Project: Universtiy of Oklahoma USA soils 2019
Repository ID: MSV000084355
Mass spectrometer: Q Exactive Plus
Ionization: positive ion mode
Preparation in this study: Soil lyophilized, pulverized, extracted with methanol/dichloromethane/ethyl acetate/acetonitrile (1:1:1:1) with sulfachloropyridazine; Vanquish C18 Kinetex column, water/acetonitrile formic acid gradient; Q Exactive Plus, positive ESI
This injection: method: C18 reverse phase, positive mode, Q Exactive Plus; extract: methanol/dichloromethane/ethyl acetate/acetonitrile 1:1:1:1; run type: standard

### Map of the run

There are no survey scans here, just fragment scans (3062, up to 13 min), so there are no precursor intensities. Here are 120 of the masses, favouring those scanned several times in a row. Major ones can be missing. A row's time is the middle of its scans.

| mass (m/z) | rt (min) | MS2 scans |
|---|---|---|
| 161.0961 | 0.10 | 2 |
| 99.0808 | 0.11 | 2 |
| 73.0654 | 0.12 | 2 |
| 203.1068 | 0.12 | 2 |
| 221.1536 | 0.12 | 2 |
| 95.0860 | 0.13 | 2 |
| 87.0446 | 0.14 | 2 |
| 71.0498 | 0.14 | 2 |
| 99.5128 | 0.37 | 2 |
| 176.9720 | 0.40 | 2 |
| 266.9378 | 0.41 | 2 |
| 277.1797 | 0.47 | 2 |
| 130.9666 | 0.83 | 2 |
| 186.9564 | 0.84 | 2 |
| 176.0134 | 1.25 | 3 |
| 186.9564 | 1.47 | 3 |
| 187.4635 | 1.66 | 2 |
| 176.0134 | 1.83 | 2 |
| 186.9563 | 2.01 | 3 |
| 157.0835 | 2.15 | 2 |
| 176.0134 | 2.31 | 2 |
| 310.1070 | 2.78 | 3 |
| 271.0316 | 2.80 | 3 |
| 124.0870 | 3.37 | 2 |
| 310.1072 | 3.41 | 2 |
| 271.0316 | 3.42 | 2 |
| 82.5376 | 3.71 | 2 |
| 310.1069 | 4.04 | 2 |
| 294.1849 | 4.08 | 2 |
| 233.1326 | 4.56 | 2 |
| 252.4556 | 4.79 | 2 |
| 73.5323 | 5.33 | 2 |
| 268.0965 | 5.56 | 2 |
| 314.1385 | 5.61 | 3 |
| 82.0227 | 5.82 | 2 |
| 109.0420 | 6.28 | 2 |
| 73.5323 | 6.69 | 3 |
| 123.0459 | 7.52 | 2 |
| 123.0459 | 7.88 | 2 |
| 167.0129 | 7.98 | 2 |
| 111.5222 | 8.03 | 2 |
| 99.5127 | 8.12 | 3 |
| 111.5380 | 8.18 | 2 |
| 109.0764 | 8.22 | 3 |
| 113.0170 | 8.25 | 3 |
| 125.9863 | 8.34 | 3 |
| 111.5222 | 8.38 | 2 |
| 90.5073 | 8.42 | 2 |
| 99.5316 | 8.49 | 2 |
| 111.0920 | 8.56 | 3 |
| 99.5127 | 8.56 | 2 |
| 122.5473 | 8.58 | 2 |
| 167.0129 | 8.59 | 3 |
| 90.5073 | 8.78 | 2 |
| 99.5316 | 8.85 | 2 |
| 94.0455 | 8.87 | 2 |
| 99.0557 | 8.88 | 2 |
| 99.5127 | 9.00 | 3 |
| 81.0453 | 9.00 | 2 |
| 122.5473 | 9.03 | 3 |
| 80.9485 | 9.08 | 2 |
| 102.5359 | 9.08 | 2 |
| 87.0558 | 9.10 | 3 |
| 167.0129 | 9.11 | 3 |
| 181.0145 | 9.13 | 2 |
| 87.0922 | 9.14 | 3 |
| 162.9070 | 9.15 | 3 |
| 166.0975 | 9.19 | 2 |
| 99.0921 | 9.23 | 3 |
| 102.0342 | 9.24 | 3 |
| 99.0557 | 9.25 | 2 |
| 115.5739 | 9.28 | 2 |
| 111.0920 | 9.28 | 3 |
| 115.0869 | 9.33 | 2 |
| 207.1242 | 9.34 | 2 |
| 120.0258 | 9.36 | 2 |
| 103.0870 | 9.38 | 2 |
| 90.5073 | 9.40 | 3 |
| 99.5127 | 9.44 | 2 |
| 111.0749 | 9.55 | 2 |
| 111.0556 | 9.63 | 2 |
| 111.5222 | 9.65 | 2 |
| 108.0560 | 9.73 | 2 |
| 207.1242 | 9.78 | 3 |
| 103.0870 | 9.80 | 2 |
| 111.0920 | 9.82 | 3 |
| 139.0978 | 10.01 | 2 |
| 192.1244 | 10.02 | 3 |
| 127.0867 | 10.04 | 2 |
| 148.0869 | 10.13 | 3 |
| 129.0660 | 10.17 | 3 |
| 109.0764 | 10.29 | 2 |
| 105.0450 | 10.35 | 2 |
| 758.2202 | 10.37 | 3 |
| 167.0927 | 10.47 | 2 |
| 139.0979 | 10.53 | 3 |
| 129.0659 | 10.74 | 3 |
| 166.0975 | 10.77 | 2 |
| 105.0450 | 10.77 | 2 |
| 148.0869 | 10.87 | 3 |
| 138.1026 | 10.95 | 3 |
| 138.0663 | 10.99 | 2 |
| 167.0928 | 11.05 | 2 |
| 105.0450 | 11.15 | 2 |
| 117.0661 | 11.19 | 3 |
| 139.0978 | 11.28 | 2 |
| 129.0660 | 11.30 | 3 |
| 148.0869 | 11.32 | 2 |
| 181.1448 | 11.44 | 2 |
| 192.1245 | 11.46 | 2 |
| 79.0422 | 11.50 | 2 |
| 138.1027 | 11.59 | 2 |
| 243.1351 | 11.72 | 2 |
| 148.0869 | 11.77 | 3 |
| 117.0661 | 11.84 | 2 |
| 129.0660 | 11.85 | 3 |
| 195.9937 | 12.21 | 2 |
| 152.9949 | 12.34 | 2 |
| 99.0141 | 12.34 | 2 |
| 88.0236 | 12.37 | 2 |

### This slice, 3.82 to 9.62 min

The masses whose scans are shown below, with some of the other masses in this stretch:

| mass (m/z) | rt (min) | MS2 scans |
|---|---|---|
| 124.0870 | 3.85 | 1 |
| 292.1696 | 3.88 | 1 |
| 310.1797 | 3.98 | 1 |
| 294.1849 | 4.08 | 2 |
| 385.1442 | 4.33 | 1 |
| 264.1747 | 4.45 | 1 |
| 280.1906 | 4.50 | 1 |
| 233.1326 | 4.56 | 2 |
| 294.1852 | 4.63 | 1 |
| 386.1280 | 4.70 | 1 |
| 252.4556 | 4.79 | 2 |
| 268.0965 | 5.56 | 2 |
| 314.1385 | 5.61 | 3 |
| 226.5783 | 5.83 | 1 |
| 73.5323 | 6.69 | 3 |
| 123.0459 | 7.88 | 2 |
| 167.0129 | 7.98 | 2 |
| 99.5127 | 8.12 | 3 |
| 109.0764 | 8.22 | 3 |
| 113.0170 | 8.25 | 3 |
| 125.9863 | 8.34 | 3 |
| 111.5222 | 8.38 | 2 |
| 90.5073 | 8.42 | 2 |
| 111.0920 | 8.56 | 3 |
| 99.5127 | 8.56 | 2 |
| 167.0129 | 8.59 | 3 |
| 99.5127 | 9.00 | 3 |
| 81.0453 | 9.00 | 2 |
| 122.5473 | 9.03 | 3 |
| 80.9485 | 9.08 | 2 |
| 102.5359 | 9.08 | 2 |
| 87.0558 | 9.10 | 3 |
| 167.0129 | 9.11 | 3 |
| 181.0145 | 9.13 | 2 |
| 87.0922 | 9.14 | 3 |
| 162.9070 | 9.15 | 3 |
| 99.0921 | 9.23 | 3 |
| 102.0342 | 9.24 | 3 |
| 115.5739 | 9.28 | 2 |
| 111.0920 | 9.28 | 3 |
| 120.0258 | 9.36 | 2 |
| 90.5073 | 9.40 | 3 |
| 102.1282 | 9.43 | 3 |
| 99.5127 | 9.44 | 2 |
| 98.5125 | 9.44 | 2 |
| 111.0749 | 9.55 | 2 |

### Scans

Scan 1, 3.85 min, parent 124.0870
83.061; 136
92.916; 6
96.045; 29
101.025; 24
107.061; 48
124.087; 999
The ion is C6H10N3+.
Fragment ions: 124.087 C6H10N3+ precursor; 107.061 C6H7N2+ loss of NH3; 83.061 C4H7N2+ loss of C2H3N

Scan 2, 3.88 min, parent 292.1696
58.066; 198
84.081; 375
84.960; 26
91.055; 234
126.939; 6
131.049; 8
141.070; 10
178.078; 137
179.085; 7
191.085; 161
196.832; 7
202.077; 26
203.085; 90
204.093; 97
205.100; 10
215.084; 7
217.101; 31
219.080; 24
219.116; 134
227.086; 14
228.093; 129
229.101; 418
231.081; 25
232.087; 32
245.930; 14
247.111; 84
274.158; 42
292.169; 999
Ion C20H22NO+, likely [M+H]+ of C20H21NO; structure open. Likely class: Dibenzocycloheptenes.
Possible structures for C20H21NO [M+H]+ (probability): 24% CN(C)CCC=C1c2ccccc2C2OC2c2ccccc21; 14% CN(C)CCC=C1c2ccccc2CC(=O)c2ccccc21 (in silico); 62% not listed
Fragment ions: 292.169 C20H22NO+ precursor; 229.101 C18H13+; 228.093 C18H12+•; 219.116 C17H15+ loss of C3H7NO; 219.080 C16H11O+ loss of C4H11N; 217.101 C17H13+ loss of C3H9NO; 204.093 C16H12+•; 203.085 C16H11+ loss of C4H11NO; 191.085 C15H11+ loss of C5H11NO; 178.078 C14H10+•; 91.055 C7H7+; 84.081 C5H10N+; 58.066 C3H8N+

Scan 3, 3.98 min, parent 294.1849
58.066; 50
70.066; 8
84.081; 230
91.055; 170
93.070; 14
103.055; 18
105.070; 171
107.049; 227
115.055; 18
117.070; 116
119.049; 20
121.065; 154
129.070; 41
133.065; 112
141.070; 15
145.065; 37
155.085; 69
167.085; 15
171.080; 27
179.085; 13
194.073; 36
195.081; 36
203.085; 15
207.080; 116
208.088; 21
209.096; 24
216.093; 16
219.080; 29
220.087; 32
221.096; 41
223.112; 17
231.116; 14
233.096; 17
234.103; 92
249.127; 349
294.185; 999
Ion C20H24NO+, likely [M+H]+ of C20H23NO; structure open. Likely class: Dibenzocycloheptenes.
Fragment ions: 294.185 C20H24NO+ precursor; 249.127 C18H17O+ loss of C2H7N; 234.103 C17H14O+•; 231.116 C18H15+; 223.112 C16H15O+ loss of C4H9N; 221.096 C16H13O+ loss of C4H11N; 209.096 C15H13O+ loss of C5H11N; 207.080 C15H11O+ loss of C5H13N; 195.081 C14H11O+ loss of C6H13N; 194.073 C14H10O+•; 171.080 C12H11O+ loss of C8H13N; 167.085 C13H11+ loss of C7H13NO; 155.085 C12H11+ loss of C8H13NO; 145.065 C10H9O+ loss of C10H15N; 141.070 C11H9+ loss of C9H15NO; 133.065 C9H9O+ loss of C11H15N; 129.070 C10H9+ loss of C10H15NO; 121.065 C8H9O+ loss of C12H15N; 119.049 C8H7O+ loss of C12H17N; 117.070 C9H9+ loss of C11H15NO; 115.055 C9H7+ loss of C11H17NO; 107.049 C7H7O+ loss of C13H17N; 105.070 C8H9+ loss of C12H15NO; 103.055 C8H7+ loss of C12H17NO; 93.070 C7H9+; 91.055 C7H7+; 84.081 C5H10N+; 58.066 C3H8N+

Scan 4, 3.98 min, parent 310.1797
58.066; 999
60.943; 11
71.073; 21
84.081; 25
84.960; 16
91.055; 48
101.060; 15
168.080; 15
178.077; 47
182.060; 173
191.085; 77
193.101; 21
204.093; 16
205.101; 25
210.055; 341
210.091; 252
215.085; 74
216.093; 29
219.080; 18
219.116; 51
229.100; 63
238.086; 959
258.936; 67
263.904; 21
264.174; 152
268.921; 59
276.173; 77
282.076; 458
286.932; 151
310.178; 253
The ion is C20H24NO2+.
Fragment ions: 310.178 C20H24NO2+ precursor; 238.086 C15H12NO2+ loss of C5H12; 210.091 C14H12NO+ loss of C6H12O; 210.055 C13H8NO2+ loss of C7H16; 191.085 C15H11+ loss of C5H13NO2; 182.060 C12H8NO+ loss of C8H16O; 91.055 C7H7+; 58.066 C3H8N+

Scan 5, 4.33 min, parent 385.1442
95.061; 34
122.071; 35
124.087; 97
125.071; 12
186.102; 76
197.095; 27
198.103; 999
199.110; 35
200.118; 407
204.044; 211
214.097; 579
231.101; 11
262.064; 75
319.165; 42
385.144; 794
Ion C18H21N6O2S+, likely [M+H]+ of C18H20N6O2S; structure open. Likely class: Benzene and substituted derivatives.
Possible structures for C18H20N6O2S [M+H]+ (probability): 23% Cc1cc(C)nc(Nc2ccc(S(=O)(=O)Nc3nc(C)cc(C)n3)cc2)n1 (in silico); 77% not listed
Fragment ions: 385.144 C18H21N6O2S+ precursor; 319.165 C18H19N6+ loss of H2O2S; 214.097 C12H12N3O+ loss of C6H9N3OS; 200.118 C12H14N3+ loss of C6H7N3O2S; 186.102 C11H12N3+ loss of C7H9N3O2S; 124.087 C6H10N3+

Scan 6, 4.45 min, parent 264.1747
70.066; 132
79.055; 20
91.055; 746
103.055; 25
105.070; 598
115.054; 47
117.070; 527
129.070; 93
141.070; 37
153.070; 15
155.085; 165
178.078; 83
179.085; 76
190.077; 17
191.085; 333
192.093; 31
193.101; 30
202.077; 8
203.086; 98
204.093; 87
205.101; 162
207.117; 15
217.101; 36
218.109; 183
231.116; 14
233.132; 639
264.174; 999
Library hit: Nortriptyline; C19H21N; [M+H]+; c1ccc2c(c1)CCc1ccccc1C2=CCCNC. Compound class: Benzenoids > Dibenzocycloheptenes.
Fragment ions: 264.174 C19H22N+ precursor; 233.132 C18H17+ loss of CH5N; 218.109 C17H14+•; 207.117 C16H15+ from *C=C1c2ccccc2CCc2ccccc21; 205.101 C16H13+ from *C=C1c2ccccc2CCc2ccccc21; 204.093 C16H12+•; 193.101 C15H13+ loss of C4H9N; 191.085 C15H11+ loss of C4H11N; 179.085 C14H11+ loss of C5H11N; 178.078 C14H10+•; 155.085 C12H11+ loss of C7H11N; 153.070 C12H9+ loss of C7H13N; 141.070 C11H9+ loss of C8H13N; 129.070 C10H9+ loss of C9H13N; 117.070 C9H9+ loss of C10H13N; 115.054 C9H7+ loss of C10H15N; 105.070 C8H9+ loss of C11H13N; 103.055 C8H7+ loss of C11H15N; 91.055 C7H7+ benzyl/tropylium; 79.055 C6H7+ loss of C13H15N; 70.066 C4H8N+ loss of C15H14

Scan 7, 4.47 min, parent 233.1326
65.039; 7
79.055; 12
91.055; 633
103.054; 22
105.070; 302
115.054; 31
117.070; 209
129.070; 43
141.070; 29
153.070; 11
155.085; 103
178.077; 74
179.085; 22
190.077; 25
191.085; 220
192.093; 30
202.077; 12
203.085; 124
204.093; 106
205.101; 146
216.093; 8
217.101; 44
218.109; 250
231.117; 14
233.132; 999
The ion is C18H17+.
Fragment ions: 233.132 C18H17+ precursor; 218.109 C17H14+•; 217.101 C17H13+ loss of CH4; 205.101 C16H13+ loss of C2H4; 204.093 C16H12+•; 203.085 C16H11+ loss of C2H6; 191.085 C15H11+ loss of C3H6; 178.077 C14H10+•; 155.085 C12H11+ loss of C6H6; 141.070 C11H9+ loss of C7H8; 129.070 C10H9+ loss of C8H8; 117.070 C9H9+ loss of C9H8; 115.054 C9H7+ loss of C9H10; 105.070 C8H9+ loss of C10H8; 91.055 C7H7+ loss of C11H10

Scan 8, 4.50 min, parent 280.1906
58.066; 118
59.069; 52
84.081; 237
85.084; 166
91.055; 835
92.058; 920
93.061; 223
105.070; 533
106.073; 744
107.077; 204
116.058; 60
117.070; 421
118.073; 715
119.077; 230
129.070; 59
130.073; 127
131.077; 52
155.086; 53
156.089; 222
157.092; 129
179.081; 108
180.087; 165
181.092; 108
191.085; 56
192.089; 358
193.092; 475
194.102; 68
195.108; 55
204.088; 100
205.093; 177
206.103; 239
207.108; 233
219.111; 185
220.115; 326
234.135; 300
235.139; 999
Fragments with one fitting formula: 117.070 C9H9+, 105.070 C8H9+, 91.055 C7H7+, 84.081 C5H10N+, 58.066 C3H8N+. Possible markers: 91.055 (benzyl or tropylium), 84.081 (lysine or pipecolate immonium). Formula: undetermined. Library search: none.

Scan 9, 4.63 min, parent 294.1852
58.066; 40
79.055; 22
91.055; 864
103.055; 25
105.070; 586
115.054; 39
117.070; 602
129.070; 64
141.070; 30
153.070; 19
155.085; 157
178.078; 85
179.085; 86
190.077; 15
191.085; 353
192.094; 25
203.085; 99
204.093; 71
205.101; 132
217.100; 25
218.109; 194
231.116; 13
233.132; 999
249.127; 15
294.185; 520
The ion is C20H24NO+. Likely class: Dibenzocycloheptenes.
Fragment ions: 294.185 C20H24NO+ precursor; 233.132 C18H17+ loss of C2H7NO; 218.109 C17H14+•; 205.101 C16H13+ loss of C4H11NO; 191.085 C15H11+ loss of C5H13NO; 179.085 C14H11+ loss of C6H13NO; 155.085 C12H11+ loss of C8H13NO; 129.070 C10H9+ loss of C10H15NO; 117.070 C9H9+ loss of C11H15NO; 105.070 C8H9+ loss of C12H15NO; 91.055 C7H7+; 58.066 C3H8N+

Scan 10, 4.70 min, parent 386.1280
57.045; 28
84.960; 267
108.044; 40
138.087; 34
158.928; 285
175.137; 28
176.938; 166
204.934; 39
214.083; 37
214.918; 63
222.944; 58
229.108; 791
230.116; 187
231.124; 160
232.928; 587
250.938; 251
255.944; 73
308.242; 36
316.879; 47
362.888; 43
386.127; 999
Best ion formula, uncertain: C18H20N5O3S+.

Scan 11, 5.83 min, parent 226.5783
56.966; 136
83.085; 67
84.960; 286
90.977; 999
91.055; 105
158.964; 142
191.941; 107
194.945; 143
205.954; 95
Likely inorganic or metal-containing ion.

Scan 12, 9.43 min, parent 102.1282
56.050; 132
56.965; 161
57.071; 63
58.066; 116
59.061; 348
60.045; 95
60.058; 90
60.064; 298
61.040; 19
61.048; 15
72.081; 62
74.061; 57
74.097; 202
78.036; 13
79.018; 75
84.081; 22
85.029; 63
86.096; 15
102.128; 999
The ion is C6H16N+.

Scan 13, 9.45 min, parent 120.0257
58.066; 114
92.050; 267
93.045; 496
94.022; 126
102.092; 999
Formula: undetermined. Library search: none.

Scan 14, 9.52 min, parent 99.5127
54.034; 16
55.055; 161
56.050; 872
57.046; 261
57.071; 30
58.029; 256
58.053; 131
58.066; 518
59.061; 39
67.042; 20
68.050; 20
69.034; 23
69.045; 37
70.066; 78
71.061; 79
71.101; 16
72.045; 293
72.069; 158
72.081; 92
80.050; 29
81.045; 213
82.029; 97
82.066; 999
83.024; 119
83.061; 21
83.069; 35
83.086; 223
Formula: undetermined. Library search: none.

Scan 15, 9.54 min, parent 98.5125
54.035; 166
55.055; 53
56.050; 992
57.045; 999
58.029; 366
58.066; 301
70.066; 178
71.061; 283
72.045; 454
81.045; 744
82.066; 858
Formula: undetermined. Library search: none.

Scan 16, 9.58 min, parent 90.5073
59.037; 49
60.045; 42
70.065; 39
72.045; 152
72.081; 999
Formula: undetermined. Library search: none.

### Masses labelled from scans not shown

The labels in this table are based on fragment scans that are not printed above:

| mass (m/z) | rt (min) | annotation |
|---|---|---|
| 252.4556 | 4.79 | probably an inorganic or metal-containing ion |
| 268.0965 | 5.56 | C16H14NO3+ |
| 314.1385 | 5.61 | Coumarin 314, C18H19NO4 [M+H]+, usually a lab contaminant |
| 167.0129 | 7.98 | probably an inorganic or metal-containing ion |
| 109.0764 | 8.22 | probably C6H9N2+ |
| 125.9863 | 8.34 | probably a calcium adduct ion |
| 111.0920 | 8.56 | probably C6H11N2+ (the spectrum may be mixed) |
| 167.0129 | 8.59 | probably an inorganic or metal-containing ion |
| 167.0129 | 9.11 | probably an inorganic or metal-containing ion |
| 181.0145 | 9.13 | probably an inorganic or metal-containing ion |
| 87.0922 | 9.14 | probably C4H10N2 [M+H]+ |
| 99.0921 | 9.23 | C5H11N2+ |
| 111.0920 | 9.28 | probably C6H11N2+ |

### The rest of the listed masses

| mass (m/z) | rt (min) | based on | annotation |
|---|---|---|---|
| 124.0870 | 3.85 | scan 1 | C6H10N3+ |
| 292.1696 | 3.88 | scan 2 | probably C20H21NO [M+H]+ |
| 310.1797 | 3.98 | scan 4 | C20H24NO2+ |
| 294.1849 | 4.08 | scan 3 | probably C20H23NO [M+H]+ |
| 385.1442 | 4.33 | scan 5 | probably C18H20N6O2S [M+H]+ |
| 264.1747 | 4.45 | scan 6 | putatively Nortriptyline, C19H21N [M+H]+ |
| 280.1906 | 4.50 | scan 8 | no label |
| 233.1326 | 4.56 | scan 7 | C18H17+ |
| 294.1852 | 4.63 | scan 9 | C20H24NO+ |
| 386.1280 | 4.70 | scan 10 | tentatively C18H20N5O3S+ |
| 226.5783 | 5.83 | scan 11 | probably an inorganic or metal-containing ion |
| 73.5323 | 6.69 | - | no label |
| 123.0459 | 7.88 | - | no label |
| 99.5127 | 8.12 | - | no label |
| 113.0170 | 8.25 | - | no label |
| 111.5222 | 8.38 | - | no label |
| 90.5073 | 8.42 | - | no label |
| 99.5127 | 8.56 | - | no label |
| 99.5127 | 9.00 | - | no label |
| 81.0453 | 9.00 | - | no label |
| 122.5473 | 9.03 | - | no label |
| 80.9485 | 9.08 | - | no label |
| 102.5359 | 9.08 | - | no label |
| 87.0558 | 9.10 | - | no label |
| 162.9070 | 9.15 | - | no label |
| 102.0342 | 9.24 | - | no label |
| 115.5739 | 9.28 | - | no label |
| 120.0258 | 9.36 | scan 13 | no label |
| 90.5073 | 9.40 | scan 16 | no label |
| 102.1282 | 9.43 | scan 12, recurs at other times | probably C6H16N+ (perhaps background, or a peak's tail) |
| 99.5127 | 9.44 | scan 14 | no label |
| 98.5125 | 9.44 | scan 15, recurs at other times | no label (perhaps background, or a peak's tail) |
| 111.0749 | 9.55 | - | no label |